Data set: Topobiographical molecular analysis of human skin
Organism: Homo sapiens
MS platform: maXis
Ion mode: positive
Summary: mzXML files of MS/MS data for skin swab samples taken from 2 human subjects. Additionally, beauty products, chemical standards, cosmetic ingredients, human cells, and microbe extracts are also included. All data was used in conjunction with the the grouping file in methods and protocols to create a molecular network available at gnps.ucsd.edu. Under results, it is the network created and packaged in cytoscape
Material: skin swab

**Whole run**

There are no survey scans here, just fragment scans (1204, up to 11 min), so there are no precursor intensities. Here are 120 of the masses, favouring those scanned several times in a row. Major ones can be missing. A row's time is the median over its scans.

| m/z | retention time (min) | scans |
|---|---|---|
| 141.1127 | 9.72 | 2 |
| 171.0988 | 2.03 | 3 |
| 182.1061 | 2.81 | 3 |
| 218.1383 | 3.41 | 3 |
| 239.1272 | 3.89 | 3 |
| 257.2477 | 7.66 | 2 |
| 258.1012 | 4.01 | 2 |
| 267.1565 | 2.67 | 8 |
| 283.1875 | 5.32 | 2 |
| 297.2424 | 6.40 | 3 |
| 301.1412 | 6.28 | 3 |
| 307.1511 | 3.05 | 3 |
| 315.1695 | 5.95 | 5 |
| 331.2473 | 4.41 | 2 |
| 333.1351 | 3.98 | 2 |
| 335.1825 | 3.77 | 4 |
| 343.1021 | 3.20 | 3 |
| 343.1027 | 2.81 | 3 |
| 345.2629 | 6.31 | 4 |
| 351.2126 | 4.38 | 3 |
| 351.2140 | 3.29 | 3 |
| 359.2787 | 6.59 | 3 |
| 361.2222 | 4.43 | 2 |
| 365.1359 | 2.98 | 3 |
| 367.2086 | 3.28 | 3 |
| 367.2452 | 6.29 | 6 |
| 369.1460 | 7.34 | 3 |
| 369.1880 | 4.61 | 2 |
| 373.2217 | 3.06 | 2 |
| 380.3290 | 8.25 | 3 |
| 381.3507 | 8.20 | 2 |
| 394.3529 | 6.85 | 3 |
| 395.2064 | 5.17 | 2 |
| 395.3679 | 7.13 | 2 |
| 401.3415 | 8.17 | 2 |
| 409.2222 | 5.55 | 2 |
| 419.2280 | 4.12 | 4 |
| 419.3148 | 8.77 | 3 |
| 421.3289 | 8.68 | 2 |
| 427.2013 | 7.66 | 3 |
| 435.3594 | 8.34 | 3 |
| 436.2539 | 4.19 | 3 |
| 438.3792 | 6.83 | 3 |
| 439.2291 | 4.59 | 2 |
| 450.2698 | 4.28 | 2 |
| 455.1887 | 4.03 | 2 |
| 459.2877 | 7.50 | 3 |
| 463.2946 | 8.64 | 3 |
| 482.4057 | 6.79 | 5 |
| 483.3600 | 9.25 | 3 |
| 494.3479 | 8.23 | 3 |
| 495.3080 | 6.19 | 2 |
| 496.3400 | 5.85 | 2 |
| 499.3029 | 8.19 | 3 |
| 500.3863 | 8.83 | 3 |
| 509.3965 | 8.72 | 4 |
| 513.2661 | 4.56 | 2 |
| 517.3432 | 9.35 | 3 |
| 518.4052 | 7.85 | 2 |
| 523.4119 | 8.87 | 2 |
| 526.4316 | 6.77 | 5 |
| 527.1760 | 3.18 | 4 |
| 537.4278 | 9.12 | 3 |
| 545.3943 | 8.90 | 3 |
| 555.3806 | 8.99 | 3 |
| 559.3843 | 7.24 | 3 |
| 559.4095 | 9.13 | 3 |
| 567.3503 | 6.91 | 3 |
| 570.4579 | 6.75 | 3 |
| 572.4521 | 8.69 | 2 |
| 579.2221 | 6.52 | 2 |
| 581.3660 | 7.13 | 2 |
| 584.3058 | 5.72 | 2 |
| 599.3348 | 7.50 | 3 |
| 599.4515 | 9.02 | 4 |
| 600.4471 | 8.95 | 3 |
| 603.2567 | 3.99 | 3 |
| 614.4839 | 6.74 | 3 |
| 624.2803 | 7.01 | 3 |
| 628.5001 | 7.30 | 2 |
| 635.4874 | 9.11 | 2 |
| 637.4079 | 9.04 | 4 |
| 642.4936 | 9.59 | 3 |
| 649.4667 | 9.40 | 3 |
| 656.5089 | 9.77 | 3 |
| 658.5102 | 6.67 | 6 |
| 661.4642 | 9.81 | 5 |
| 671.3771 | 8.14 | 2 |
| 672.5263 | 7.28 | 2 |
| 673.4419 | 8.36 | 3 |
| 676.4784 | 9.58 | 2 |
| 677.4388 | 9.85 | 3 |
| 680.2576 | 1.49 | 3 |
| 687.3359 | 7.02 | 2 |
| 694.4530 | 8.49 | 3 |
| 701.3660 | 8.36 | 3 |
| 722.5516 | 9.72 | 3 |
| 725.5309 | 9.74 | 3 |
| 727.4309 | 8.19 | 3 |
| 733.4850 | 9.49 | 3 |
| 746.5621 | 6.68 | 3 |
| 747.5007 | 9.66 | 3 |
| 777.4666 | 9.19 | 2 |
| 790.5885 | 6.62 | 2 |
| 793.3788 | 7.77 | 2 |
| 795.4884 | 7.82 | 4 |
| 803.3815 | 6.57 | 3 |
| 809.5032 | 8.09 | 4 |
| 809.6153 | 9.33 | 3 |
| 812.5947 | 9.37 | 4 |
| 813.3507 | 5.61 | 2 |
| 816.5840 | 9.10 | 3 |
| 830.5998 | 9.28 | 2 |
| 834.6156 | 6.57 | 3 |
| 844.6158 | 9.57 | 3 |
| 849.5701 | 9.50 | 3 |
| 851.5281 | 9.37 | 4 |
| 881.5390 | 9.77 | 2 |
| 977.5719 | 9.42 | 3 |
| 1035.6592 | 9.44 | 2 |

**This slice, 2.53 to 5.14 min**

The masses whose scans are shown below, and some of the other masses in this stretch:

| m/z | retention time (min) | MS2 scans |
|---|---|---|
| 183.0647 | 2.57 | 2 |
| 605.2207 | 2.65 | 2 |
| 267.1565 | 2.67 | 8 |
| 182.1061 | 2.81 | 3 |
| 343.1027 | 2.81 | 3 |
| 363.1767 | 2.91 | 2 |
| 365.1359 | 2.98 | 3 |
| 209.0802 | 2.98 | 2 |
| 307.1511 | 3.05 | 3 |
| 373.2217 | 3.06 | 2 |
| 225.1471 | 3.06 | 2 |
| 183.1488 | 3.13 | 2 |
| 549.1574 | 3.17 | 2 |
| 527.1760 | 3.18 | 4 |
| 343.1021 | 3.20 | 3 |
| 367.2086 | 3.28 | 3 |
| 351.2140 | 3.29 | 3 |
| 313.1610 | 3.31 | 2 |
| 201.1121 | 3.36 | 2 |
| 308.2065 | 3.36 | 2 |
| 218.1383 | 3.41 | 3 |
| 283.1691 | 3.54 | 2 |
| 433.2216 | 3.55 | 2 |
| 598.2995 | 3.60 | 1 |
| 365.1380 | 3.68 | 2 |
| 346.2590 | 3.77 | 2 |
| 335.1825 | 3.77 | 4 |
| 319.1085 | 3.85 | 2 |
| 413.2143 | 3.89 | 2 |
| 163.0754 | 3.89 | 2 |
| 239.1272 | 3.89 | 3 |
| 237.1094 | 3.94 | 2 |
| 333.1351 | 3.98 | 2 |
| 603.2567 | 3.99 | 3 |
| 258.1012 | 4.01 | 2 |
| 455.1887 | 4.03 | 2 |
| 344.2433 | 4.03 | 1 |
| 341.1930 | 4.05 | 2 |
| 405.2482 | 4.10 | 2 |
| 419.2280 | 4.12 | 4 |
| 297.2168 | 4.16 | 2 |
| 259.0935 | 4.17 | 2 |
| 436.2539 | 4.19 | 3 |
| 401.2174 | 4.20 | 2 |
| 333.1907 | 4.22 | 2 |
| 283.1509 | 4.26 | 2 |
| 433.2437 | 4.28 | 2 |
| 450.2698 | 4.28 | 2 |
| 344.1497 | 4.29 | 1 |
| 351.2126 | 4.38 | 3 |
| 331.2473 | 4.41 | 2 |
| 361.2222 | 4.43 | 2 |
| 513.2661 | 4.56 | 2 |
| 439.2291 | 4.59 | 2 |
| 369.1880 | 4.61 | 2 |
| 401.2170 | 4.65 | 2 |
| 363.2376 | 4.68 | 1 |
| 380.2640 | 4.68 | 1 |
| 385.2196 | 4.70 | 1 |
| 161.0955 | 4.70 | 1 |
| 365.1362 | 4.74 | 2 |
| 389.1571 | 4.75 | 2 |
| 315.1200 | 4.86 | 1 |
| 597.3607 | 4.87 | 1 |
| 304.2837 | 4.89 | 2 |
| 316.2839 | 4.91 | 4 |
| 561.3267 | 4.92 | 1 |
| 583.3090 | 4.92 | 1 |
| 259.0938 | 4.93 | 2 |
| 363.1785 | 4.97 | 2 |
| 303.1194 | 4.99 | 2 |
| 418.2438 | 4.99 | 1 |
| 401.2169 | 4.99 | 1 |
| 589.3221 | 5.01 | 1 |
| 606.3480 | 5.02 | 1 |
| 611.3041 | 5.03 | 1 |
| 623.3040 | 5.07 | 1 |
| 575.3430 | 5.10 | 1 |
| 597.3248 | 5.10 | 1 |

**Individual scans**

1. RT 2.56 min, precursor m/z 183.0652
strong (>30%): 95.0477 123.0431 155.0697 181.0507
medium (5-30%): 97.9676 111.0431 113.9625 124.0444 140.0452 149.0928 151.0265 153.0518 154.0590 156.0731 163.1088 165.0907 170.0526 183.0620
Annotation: Composition C9H11O4+; not identified further.
Candidates for C9H10O4 [M+H]+, with the chance of each: Syringaldehyde, COc1cc(C=O)cc(OC)c1O, p=24%; other, p=76%
Annotated peaks: 183.0620 precursor; 155.0697 C8H11O3+ (loss of CO); 123.0431 C7H7O2+ (loss of C2H4O2); 111.0431 C6H7O2+ (loss of C3H4O2); 95.0477 C6H7O+ (loss of C3H4O3)

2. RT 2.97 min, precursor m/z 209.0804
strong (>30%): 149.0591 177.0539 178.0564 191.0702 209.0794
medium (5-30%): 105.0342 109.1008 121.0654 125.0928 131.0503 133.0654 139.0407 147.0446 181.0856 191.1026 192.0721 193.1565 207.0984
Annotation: Composition C11H13O4+; not identified further.
Candidates for C11H12O4 [M+H]+, with the chance of each: Sinapaldehyde, COc1cc(C=CC=O)cc(OC)c1O, p=24%; other, p=76%
Annotated peaks: 209.0794 precursor; 191.0702 C11H11O3+ (loss of H2O); 181.0856 C10H13O3+ (loss of CO); 177.0539 C10H9O3+ (loss of CH4O); 149.0591 C9H9O2+ (loss of C2H4O2); 147.0446 C9H7O2+ (loss of C2H6O2); 133.0654 C9H9O+ (loss of C2H4O3); 131.0503 C9H7O+ (loss of C2H6O3); 121.0654 C8H9O+ (loss of C3H4O3); 109.1008 C8H13+ (loss of C3O4); 105.0342 C7H5O+ (loss of C4H8O3)

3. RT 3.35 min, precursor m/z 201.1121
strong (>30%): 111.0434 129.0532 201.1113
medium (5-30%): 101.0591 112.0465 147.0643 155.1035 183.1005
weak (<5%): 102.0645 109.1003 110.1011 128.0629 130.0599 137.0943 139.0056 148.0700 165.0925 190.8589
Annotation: Composition C10H17O4+; not identified further.
Candidates, with the chance of each: 1,6-dioxacyclododecane-7,12-dione, O=C1CCCCC(=O)OCCCCO1 as [M+H]+, p=39%; 2-methyl-1,5-dioxacycloundecane-6,11-dione, CC1CCOC(=O)CCCCC(=O)O1 as [M+H]+, p=7%; 6-(2-hydroxybutoxy)-6-oxohexanoic acid, CCC(O)COC(=O)CCCCC(=O)O as [M+H-H2O]+, p=6%; 3-methyl-1,5-dioxacycloundecane-6,11-dione, CC1COC(=O)CCCCC(=O)OC1 as [M+H]+, p=5%; 2,3-dimethyl-1,4-dioxecane-5,10-dione, CC1OC(=O)CCCCC(=O)OC1C as [M+H]+, p=4%; other, p=39%
Annotated peaks: 201.1113 precursor; 183.1005 C10H15O3+ (loss of H2O); 147.0643 C6H11O4+ (loss of C4H6); 137.0943 C9H13O+ (loss of CH2O2 + H2O); 129.0532 C6H9O3+ (loss of C4H8O); 111.0434 C6H7O2+ (loss of C4H10O2); 109.1003 C8H13+ (loss of C2H4O4); 101.0591 C5H9O2+ (loss of C5H8O2)

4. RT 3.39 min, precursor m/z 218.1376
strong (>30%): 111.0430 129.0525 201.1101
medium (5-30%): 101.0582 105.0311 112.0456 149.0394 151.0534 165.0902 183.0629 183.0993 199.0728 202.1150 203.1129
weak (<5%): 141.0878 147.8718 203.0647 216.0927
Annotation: C10H20NO4+; most likely C10H16O4 as [M+NH4]+. No structure assigned.
Candidates for C10H16O4 [M+NH4]+, with the chance of each: 1,6-dioxacyclododecane-7,12-dione, O=C1CCCCC(=O)OCCCCO1, p=16%; 2,2-dimethyl-1,4-dioxecane-5,10-dione, CC1(C)COC(=O)CCCCC(=O)O1, p=14%; 2,3-dimethyl-1,4-dioxecane-5,10-dione, CC1OC(=O)CCCCC(=O)OC1C, p=11%; other, p=59%
Annotated peaks: 201.1101 C10H17O4+ (loss of NH3); 183.0993 C10H15O3+ (loss of H2O + NH3); 165.0902 C10H13O2+ (loss of 2 H2O + NH3); 129.0525 C6H9O3+ (loss of C4H11NO); 111.0430 C6H7O2+; 105.0311 C7H5O+; 101.0582 C5H9O2+ (loss of C5H11NO2)

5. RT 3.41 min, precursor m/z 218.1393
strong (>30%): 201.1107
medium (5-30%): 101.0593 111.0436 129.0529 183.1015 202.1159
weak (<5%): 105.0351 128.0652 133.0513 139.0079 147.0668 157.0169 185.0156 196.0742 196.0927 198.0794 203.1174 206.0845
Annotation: C10H20NO4+; most likely C10H16O4 as [M+NH4]+. No structure assigned.
Candidates for C10H16O4 [M+NH4]+, with the chance of each: 1,6-dioxacyclododecane-7,12-dione, O=C1CCCCC(=O)OCCCCO1, p=16%; 2,2-dimethyl-1,4-dioxecane-5,10-dione, CC1(C)COC(=O)CCCCC(=O)O1, p=14%; 2,3-dimethyl-1,4-dioxecane-5,10-dione, CC1OC(=O)CCCCC(=O)OC1C, p=11%; other, p=59%
Annotated peaks: 201.1107 C10H17O4+ (loss of NH3); 183.1015 C10H15O3+ (loss of H2O + NH3); 129.0529 C6H9O3+ (loss of C4H11NO); 111.0436 C6H7O2+; 101.0593 C5H9O2+ (loss of C5H11NO2)

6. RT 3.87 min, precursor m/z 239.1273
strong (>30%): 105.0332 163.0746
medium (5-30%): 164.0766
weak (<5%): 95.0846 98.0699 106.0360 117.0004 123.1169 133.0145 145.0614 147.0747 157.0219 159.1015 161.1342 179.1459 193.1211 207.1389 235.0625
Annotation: C13H19O4+; most likely C13H18O4 as [M+H]+. No structure assigned.
Annotated peaks: 163.0746 C10H11O2+ (loss of C3H8O2); 105.0332 C7H5O+ (loss of C6H14O3)

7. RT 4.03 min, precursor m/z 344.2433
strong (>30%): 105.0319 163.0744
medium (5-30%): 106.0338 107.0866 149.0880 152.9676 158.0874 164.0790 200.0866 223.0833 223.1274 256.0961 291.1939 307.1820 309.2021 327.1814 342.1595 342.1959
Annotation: Tentative composition C18H34NO5+. A better scan would help confirm this.
Annotated peaks: 309.2021 C18H29O4+ (loss of H2O + NH3); 291.1939 C18H27O3+ (loss of 2 H2O + NH3); 163.0744 C10H11O2+; 107.0866 C8H11+; 105.0319 C7H5O+

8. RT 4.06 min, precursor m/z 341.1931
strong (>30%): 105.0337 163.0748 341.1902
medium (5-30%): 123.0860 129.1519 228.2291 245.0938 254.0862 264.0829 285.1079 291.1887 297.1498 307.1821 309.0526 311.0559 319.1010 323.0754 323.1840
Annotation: C16H30NaO6+; most likely C16H30O6 as [M+Na]+. No structure assigned. Class: Fatty Acyls. This ion alone may not settle the call.
Annotated peaks: 341.1902 precursor; 323.1840 C16H28NaO5+ (loss of H2O); 163.0748 C10H11O2+; 105.0337 C7H5O+

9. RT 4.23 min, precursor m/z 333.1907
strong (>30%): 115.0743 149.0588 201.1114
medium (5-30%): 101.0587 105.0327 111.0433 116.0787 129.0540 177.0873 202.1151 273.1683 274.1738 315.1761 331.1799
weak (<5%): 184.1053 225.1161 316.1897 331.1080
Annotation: C16H29O7+; most likely C16H28O7 as [M+H]+. No structure assigned.
Annotated peaks: 315.1761 C16H27O6+ (loss of H2O); 273.1683 C14H25O5+ (loss of C2H4O2); 201.1114 C10H17O4+ (loss of C6H12O3); 149.0588 C9H9O2+; 129.0540 C6H9O3+; 115.0743 C6H11O2+; 111.0433 C6H7O2+; 105.0327 C7H5O+; 101.0587 C5H9O2+

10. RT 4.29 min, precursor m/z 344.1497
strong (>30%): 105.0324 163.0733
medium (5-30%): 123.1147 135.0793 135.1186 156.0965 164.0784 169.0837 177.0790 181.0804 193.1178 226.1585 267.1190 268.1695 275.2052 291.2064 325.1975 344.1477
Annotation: Composition C19H22NO5+; not identified further.
Annotated peaks: 344.1477 precursor; 267.1190 C14H19O5+ (loss of C5H3N); 226.1585 C16H20N+ (loss of C3H2O5); 169.0837 C9H13O3+ (loss of C10H9NO2); 163.0733 C10H11O2+ (loss of C9H11NO3); 135.0793 C9H11O+; 123.1147 C9H15+; 105.0324 C7H5O+

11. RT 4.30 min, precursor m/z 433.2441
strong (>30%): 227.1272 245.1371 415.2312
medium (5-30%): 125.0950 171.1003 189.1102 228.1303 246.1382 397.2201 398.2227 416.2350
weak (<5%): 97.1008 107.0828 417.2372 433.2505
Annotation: Tentative composition C21H37O9+.
Annotated peaks: 415.2312 C21H35O8+ (loss of H2O); 397.2201 C21H33O7+ (loss of 2 H2O); 245.1371 C12H21O5+ (loss of C9H16O4); 227.1272 C12H19O4+; 189.1102 C9H17O4+; 171.1003 C9H15O3+; 125.0950 C8H13O+

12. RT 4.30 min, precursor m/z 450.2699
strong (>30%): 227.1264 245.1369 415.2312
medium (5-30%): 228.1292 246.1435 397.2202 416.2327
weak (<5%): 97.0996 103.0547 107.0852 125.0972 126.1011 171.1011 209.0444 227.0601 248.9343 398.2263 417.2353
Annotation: Tentative composition C21H40NO9+.
Annotated peaks: 415.2312 C21H35O8+ (loss of H2O + NH3); 397.2202 C21H33O7+ (loss of 2 H2O + NH3); 245.1369 C12H21O5+; 227.1264 C12H19O4+

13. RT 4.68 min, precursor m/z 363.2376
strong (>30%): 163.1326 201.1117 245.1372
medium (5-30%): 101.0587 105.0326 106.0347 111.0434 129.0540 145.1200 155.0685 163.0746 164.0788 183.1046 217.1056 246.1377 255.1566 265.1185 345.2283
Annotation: C18H35O7+; most likely C18H34O7 as [M+H]+. No structure assigned.
Annotated peaks: 345.2283 C18H33O6+ (loss of H2O); 245.1372 C12H21O5+ (loss of C6H14O2); 217.1056 C10H17O5+ (loss of C8H18O2); 201.1117 C10H17O4+ (loss of C8H18O3); 163.1326 C8H19O3+; 163.0746 C10H11O2+; 155.0685 C8H11O3+; 145.1200 C8H17O2+; 129.0540 C6H9O3+; 111.0434 C6H7O2+; 105.0326 C7H5O+; 101.0587 C5H9O2+

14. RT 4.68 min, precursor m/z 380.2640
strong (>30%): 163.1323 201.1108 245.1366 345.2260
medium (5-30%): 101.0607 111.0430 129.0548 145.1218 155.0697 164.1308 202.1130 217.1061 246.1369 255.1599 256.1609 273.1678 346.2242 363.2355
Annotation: Comes out with scan 13, and the two masses fit one molecule, C18H34O7, as [M+H]+ there and [M+NH4]+ here. So this ion is probably C18H38NO7+.
Annotated peaks: 363.2355 C18H35O7+ (loss of NH3); 346.2242 C17H32NO6+; 345.2260 C18H33O6+ (loss of H2O + NH3); 201.1108 C10H17O4+; 163.1323 C8H19O3+; 155.0697 C8H11O3+; 145.1218 C8H17O2+; 129.0548 C6H9O3+; 111.0430 C6H7O2+; 101.0607 C5H9O2+

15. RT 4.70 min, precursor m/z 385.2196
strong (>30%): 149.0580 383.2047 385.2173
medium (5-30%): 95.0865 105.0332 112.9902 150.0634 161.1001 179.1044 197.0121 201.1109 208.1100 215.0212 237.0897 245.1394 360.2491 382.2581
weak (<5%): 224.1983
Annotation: Comes out with scan 13, and together they fit one molecule, C18H34O7, as [M+H]+ there and [M+Na]+ here. The ion is then C18H34NaO7+.
Annotated peaks: 385.2173 precursor; 245.1394 C12H21O5+ (loss of C6H13NaO2); 105.0332 C7H5O+; 95.0865 C7H11+

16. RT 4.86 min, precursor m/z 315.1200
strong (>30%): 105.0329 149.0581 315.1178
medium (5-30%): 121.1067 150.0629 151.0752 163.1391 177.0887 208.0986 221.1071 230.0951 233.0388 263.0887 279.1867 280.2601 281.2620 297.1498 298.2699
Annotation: [M+H]+ of C18H18O5, probably Diethylene glycol dibenzoate, O=C(OCCOCCOC(=O)c1ccccc1)c1ccccc1.
Candidates for C18H18O5 [M+H]+, with the chance of each: Diethylene glycol dibenzoate, O=C(OCCOCCOC(=O)c1ccccc1)c1ccccc1, p=80%; other, p=20%
Annotated peaks: 315.1178 precursor; 263.0887 C14H15O5+ (loss of C4H4); 177.0887 C11H13O2+ (loss of C7H6O3); 151.0752 C9H11O2+ (piece *CCOC(=O)c1ccccc1); 149.0581 C9H9O2+ (piece *CCOC(=O)c1ccccc1); 105.0329 C7H5O+ benzoyl

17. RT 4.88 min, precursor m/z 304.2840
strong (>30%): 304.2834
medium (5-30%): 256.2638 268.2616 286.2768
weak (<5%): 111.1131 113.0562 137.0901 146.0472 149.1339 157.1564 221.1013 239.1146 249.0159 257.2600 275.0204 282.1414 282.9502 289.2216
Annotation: Tentative composition C17H38NO3+.

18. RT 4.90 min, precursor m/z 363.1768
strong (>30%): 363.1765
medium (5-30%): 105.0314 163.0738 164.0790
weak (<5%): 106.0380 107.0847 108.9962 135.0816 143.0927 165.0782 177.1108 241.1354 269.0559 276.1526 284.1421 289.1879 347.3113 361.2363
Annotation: Tentative composition C20H27O6+. A better scan would help confirm this.

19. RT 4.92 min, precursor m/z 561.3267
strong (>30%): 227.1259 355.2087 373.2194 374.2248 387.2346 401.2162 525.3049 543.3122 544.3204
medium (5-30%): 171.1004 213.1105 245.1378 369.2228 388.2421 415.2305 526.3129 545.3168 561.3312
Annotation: Tentative composition C28H49O11+.
Annotated peaks: 543.3122 C28H47O10+ (loss of H2O); 525.3049 C28H45O9+ (loss of 2 H2O); 415.2305 C21H35O8+ (loss of C7H14O3); 401.2162 C20H33O8+ (loss of C8H16O3); 387.2346 C20H35O7+ (loss of C8H14O4); 373.2194 C19H33O7+ (loss of C9H16O4); 369.2228 C20H33O6+ (loss of C8H16O5); 355.2087 C19H31O6+; 245.1378 C12H21O5+; 227.1259 C12H19O4+; 213.1105 C11H17O4+; 171.1004 C9H15O3+

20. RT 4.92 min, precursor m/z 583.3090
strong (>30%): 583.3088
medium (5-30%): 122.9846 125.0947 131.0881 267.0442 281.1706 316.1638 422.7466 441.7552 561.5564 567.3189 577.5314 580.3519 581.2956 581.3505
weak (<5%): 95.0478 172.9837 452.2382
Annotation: Composition C28H48NaO11+; not identified further. This ion alone may not settle the call.

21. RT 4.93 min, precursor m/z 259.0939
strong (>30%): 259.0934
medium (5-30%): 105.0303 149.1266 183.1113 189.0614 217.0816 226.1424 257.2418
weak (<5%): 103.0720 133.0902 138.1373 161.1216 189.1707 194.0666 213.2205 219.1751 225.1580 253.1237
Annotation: Composition C13H16NaO4+; not identified further. This ion alone may not settle the call.

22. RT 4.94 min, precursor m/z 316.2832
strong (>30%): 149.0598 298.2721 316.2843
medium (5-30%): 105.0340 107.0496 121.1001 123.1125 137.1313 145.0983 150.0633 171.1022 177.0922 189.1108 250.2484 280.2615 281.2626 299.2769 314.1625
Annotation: Tentative composition C18H38NO3+.

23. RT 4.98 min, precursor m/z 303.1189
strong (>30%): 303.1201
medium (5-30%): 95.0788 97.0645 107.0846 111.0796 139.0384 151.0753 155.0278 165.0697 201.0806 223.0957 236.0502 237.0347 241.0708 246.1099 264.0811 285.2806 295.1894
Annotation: Tentative composition C15H20NaO5+. This ion alone may not settle the call.

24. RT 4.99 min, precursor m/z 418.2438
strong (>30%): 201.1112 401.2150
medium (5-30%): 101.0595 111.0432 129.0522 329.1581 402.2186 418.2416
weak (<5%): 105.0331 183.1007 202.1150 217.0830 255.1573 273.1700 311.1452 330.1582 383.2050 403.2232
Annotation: [M+NH4]+ of C20H32O8; best candidate, uncertain: (AA-BD)2 cylic, O=C1CCCCC(=O)OCCCCOC(=O)CCCCC(=O)OCCCCO1.
Candidates for C20H32O8 [M+NH4]+, with the chance of each: (AA-BD)2 cylic, O=C1CCCCC(=O)OCCCCOC(=O)CCCCC(=O)OCCCCO1, p=61%; other, p=39%
Annotated peaks: 418.2416 precursor; 401.2150 C20H33O8+ (loss of NH3); 383.2050 C20H31O7+ (loss of H2O + NH3); 329.1581 C16H25O7+ (loss of C4H11NO); 255.1573 C14H23O4+ (loss of C6H13NO4); 201.1112 C10H17O4+; 129.0522 C6H9O3+; 111.0432 C6H7O2+; 101.0595 C5H9O2+

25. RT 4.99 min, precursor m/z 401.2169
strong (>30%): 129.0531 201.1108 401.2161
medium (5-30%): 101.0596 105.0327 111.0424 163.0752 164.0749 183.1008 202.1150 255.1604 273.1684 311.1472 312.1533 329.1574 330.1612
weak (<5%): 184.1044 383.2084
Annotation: Comes out with scan 24, and together they fit one molecule, C20H32O8, as [M+NH4]+ there and [M+H]+ here. So this ion is probably C20H33O8+.
Annotated peaks: 401.2161 precursor; 383.2084 C20H31O7+ (loss of H2O); 329.1574 C16H25O7+ (loss of C4H8O); 311.1472 C16H23O6+ (loss of C4H10O2); 273.1684 C14H25O5+ (loss of C6H8O3); 255.1604 C14H23O4+ (loss of C6H10O4); 201.1108 C10H17O4+; 183.1008 C10H15O3+; 163.0752 C10H11O2+; 129.0531 C6H9O3+; 111.0424 C6H7O2+; 105.0327 C7H5O+; 101.0596 C5H9O2+

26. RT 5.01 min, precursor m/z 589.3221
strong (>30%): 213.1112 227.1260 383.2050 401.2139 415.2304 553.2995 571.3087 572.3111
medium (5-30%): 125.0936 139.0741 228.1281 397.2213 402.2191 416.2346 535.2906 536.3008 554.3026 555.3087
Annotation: Tentative composition C29H49O12+.
Annotated peaks: 571.3087 C29H47O11+ (loss of H2O); 553.2995 C29H45O10+ (loss of 2 H2O); 535.2906 C29H43O9+ (loss of 3 H2O); 415.2304 C21H35O8+ (loss of C8H14O4); 401.2139 C20H33O8+ (loss of C9H16O4); 397.2213 C21H33O7+ (loss of C8H16O5); 383.2050 C20H31O7+; 227.1260 C12H19O4+; 213.1112 C11H17O4+; 139.0741 C8H11O2+; 125.0936 C8H13O+

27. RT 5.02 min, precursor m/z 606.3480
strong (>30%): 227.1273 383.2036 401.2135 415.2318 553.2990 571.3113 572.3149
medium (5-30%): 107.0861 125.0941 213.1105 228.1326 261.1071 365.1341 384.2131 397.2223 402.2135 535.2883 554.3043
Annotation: Tentative composition C29H52NO12+.
Annotated peaks: 571.3113 C29H47O11+ (loss of H2O + NH3); 553.2990 C29H45O10+ (loss of 2 H2O + NH3); 535.2883 C29H43O9+; 415.2318 C21H35O8+ (loss of C8H17NO4); 402.2135 C19H32NO8+; 401.2135 C20H33O8+; 397.2223 C21H33O7+; 383.2036 C20H31O7+; 227.1273 C12H19O4+; 213.1105 C11H17O4+; 125.0941 C8H13O+; 107.0861 C8H11+

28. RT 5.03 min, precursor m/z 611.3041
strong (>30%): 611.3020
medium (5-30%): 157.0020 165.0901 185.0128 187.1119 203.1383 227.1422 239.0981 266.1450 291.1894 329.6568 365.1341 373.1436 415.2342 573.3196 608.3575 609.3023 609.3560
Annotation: Tentative composition C29H48NaO12+. This ion alone may not settle the call.
Annotated peaks: 611.3020 precursor; 415.2342 C21H35O8+ (loss of C8H13NaO4); 291.1894 C16H28NaO3+; 227.1422 C16H19O+; 203.1383 C12H20NaO+; 187.1119 C13H15O+; 165.0901 C10H13O2+

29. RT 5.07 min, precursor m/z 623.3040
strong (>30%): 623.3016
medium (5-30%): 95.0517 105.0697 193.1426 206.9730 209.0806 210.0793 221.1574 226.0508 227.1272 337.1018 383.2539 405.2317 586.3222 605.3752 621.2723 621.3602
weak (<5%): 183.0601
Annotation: Tentative composition C30H48NaO12+. This ion alone may not settle the call.
Annotated peaks: 623.3016 precursor; 227.1272 C12H19O4+; 209.0806 C11H13O4+; 193.1426 C9H21O4+; 183.0601 C7H12NaO4+; 105.0697 C8H9+

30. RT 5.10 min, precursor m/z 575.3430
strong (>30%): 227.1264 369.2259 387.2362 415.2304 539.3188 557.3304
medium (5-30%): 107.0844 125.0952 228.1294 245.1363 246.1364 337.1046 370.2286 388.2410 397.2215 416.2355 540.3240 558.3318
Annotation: Tentative composition C29H51O11+.
Annotated peaks: 557.3304 C29H49O10+ (loss of H2O); 539.3188 C29H47O9+ (loss of 2 H2O); 415.2304 C21H35O8+ (loss of C8H16O3); 397.2215 C21H33O7+ (loss of C8H18O4); 387.2362 C20H35O7+ (loss of C9H16O4); 369.2259 C20H33O6+; 245.1363 C12H21O5+; 227.1264 C12H19O4+; 125.0952 C8H13O+; 107.0844 C8H11+

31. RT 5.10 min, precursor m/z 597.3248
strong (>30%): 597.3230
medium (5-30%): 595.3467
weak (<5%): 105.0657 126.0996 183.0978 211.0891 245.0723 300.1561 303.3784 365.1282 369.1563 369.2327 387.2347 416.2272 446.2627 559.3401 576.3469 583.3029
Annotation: Composition C29H50NaO11+; not identified further. This ion alone may not settle the call.

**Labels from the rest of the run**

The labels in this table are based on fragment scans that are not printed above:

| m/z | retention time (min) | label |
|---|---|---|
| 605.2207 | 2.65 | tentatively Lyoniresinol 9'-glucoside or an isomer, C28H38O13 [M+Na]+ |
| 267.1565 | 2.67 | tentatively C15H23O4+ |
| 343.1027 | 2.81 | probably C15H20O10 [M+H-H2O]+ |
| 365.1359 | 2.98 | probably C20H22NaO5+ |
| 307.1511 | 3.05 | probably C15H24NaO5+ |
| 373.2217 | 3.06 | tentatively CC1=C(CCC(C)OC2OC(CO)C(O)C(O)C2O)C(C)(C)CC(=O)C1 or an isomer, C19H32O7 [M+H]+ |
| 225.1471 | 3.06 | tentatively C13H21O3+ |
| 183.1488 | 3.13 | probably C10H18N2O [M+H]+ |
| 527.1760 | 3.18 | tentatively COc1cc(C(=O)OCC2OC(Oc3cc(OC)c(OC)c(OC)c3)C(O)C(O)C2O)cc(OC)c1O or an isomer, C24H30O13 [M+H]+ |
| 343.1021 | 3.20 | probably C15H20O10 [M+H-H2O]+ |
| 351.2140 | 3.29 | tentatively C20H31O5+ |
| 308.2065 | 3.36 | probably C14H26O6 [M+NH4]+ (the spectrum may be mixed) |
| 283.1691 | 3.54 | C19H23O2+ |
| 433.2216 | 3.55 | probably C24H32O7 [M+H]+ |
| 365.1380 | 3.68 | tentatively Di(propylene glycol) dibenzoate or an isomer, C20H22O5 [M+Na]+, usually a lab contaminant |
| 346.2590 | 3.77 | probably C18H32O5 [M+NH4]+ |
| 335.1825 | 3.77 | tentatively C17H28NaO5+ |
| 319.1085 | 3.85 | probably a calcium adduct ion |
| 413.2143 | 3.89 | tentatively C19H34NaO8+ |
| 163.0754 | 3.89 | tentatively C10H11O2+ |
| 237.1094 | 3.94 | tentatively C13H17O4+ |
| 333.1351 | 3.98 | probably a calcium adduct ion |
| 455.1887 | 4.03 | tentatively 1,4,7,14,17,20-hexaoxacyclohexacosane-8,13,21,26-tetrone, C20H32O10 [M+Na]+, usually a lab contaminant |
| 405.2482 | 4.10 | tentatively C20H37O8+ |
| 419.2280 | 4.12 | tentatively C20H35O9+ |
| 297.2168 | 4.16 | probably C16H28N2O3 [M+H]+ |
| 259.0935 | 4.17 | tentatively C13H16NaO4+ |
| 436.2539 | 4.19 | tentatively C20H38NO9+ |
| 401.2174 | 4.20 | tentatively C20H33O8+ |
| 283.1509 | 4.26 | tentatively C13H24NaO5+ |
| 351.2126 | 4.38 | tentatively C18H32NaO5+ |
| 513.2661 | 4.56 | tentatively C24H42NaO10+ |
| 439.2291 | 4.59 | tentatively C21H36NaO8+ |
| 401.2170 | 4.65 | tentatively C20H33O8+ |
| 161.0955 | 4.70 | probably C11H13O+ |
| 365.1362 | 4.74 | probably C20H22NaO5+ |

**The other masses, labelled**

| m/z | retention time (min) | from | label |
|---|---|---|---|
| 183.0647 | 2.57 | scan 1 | C9H11O4+ |
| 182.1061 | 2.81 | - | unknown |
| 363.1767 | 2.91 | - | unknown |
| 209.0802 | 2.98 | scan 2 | C11H13O4+ |
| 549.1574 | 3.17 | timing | probably [M+Na]+ of the molecule that gives 527.1760 (C24H30O13) |
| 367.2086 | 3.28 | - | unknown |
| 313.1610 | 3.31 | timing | probably [M+Na]+ of the molecule that gives 308.2065 (C14H26O6) |
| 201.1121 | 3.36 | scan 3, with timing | probably [M+H]+ of the molecule that gives 218.1383 (C10H16O4) |
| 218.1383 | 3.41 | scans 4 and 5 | probably C10H16O4 [M+NH4]+ |
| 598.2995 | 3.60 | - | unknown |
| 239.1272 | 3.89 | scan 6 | probably C13H18O4 [M+H]+ |
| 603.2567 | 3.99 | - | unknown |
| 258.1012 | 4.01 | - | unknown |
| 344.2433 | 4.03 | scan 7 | tentatively C18H34NO5+ |
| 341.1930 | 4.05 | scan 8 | probably C16H30O6 [M+Na]+ |
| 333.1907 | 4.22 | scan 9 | probably C16H28O7 [M+H]+ |
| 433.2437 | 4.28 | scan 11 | tentatively C21H37O9+ |
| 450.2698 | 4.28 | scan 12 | tentatively C21H40NO9+ |
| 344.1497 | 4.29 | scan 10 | C19H22NO5+ |
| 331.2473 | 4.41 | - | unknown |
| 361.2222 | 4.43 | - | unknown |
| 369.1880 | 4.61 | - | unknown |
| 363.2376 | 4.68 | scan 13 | probably C18H34O7 [M+H]+ |
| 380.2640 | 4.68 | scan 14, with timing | probably [M+NH4]+ of the molecule that gives 363.2376 (C18H34O7) |
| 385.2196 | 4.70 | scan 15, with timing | probably [M+Na]+ of the molecule that gives 363.2376 (C18H34O7) |
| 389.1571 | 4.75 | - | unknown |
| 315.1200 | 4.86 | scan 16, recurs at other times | likely Diethylene glycol dibenzoate, C18H18O5 [M+H]+, usually a lab contaminant (perhaps background, or a peak's tail) |
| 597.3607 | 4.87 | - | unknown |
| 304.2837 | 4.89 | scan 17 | tentatively C17H38NO3+ |
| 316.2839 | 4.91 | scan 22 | tentatively C18H38NO3+ |
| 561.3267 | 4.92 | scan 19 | tentatively C28H49O11+ |
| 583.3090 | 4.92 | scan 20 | probably C28H48NaO11+ |
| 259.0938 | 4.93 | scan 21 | probably C13H16NaO4+ |
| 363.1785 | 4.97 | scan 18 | tentatively C20H27O6+ |
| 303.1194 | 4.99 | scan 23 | tentatively C15H20NaO5+ |
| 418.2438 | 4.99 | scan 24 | tentatively (AA-BD)2 cylic, C20H32O8 [M+NH4]+, usually a lab contaminant |
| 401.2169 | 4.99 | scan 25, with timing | probably [M+H]+ of the molecule that gives 418.2438 (tentatively (AA-BD)2 cylic), usually a lab contaminant |
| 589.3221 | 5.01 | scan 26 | tentatively C29H49O12+ |
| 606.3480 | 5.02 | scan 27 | tentatively C29H52NO12+ |
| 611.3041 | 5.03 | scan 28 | tentatively C29H48NaO12+ |
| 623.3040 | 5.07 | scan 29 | tentatively C30H48NaO12+ |
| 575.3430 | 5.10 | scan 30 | tentatively C29H51O11+ |
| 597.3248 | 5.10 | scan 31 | probably C29H50NaO11+ |

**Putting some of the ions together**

- At 3.18 min, 2 masses probably come from one molecule, tentatively COc1cc(C(=O)OCC2OC(Oc3cc(OC)c(OC)c(OC)c3)C(O)C(O)C2O)cc(OC)c1O or an isomer (C24H30O13): 527.1760 [M+H]+ and 549.1574 [M+Na]+.
- At 3.36 min, 2 masses probably come from one molecule, C14H26O6: 308.2065 [M+NH4]+ and 313.1610 [M+Na]+.
- At 3.41 min, 2 masses probably come from one molecule, C10H16O4: 218.1383 [M+NH4]+ and 201.1121 [M+H]+.
- At 4.68 min, 3 masses probably come from one molecule, C18H34O7: 363.2376 [M+H]+, 385.2196 [M+Na]+ and 380.2640 [M+NH4]+.
- At 4.99 min, 2 masses probably come from one molecule, tentatively (AA-BD)2 cylic (C20H32O8), usually a lab contaminant: 418.2438 [M+NH4]+ and 401.2169 [M+H]+.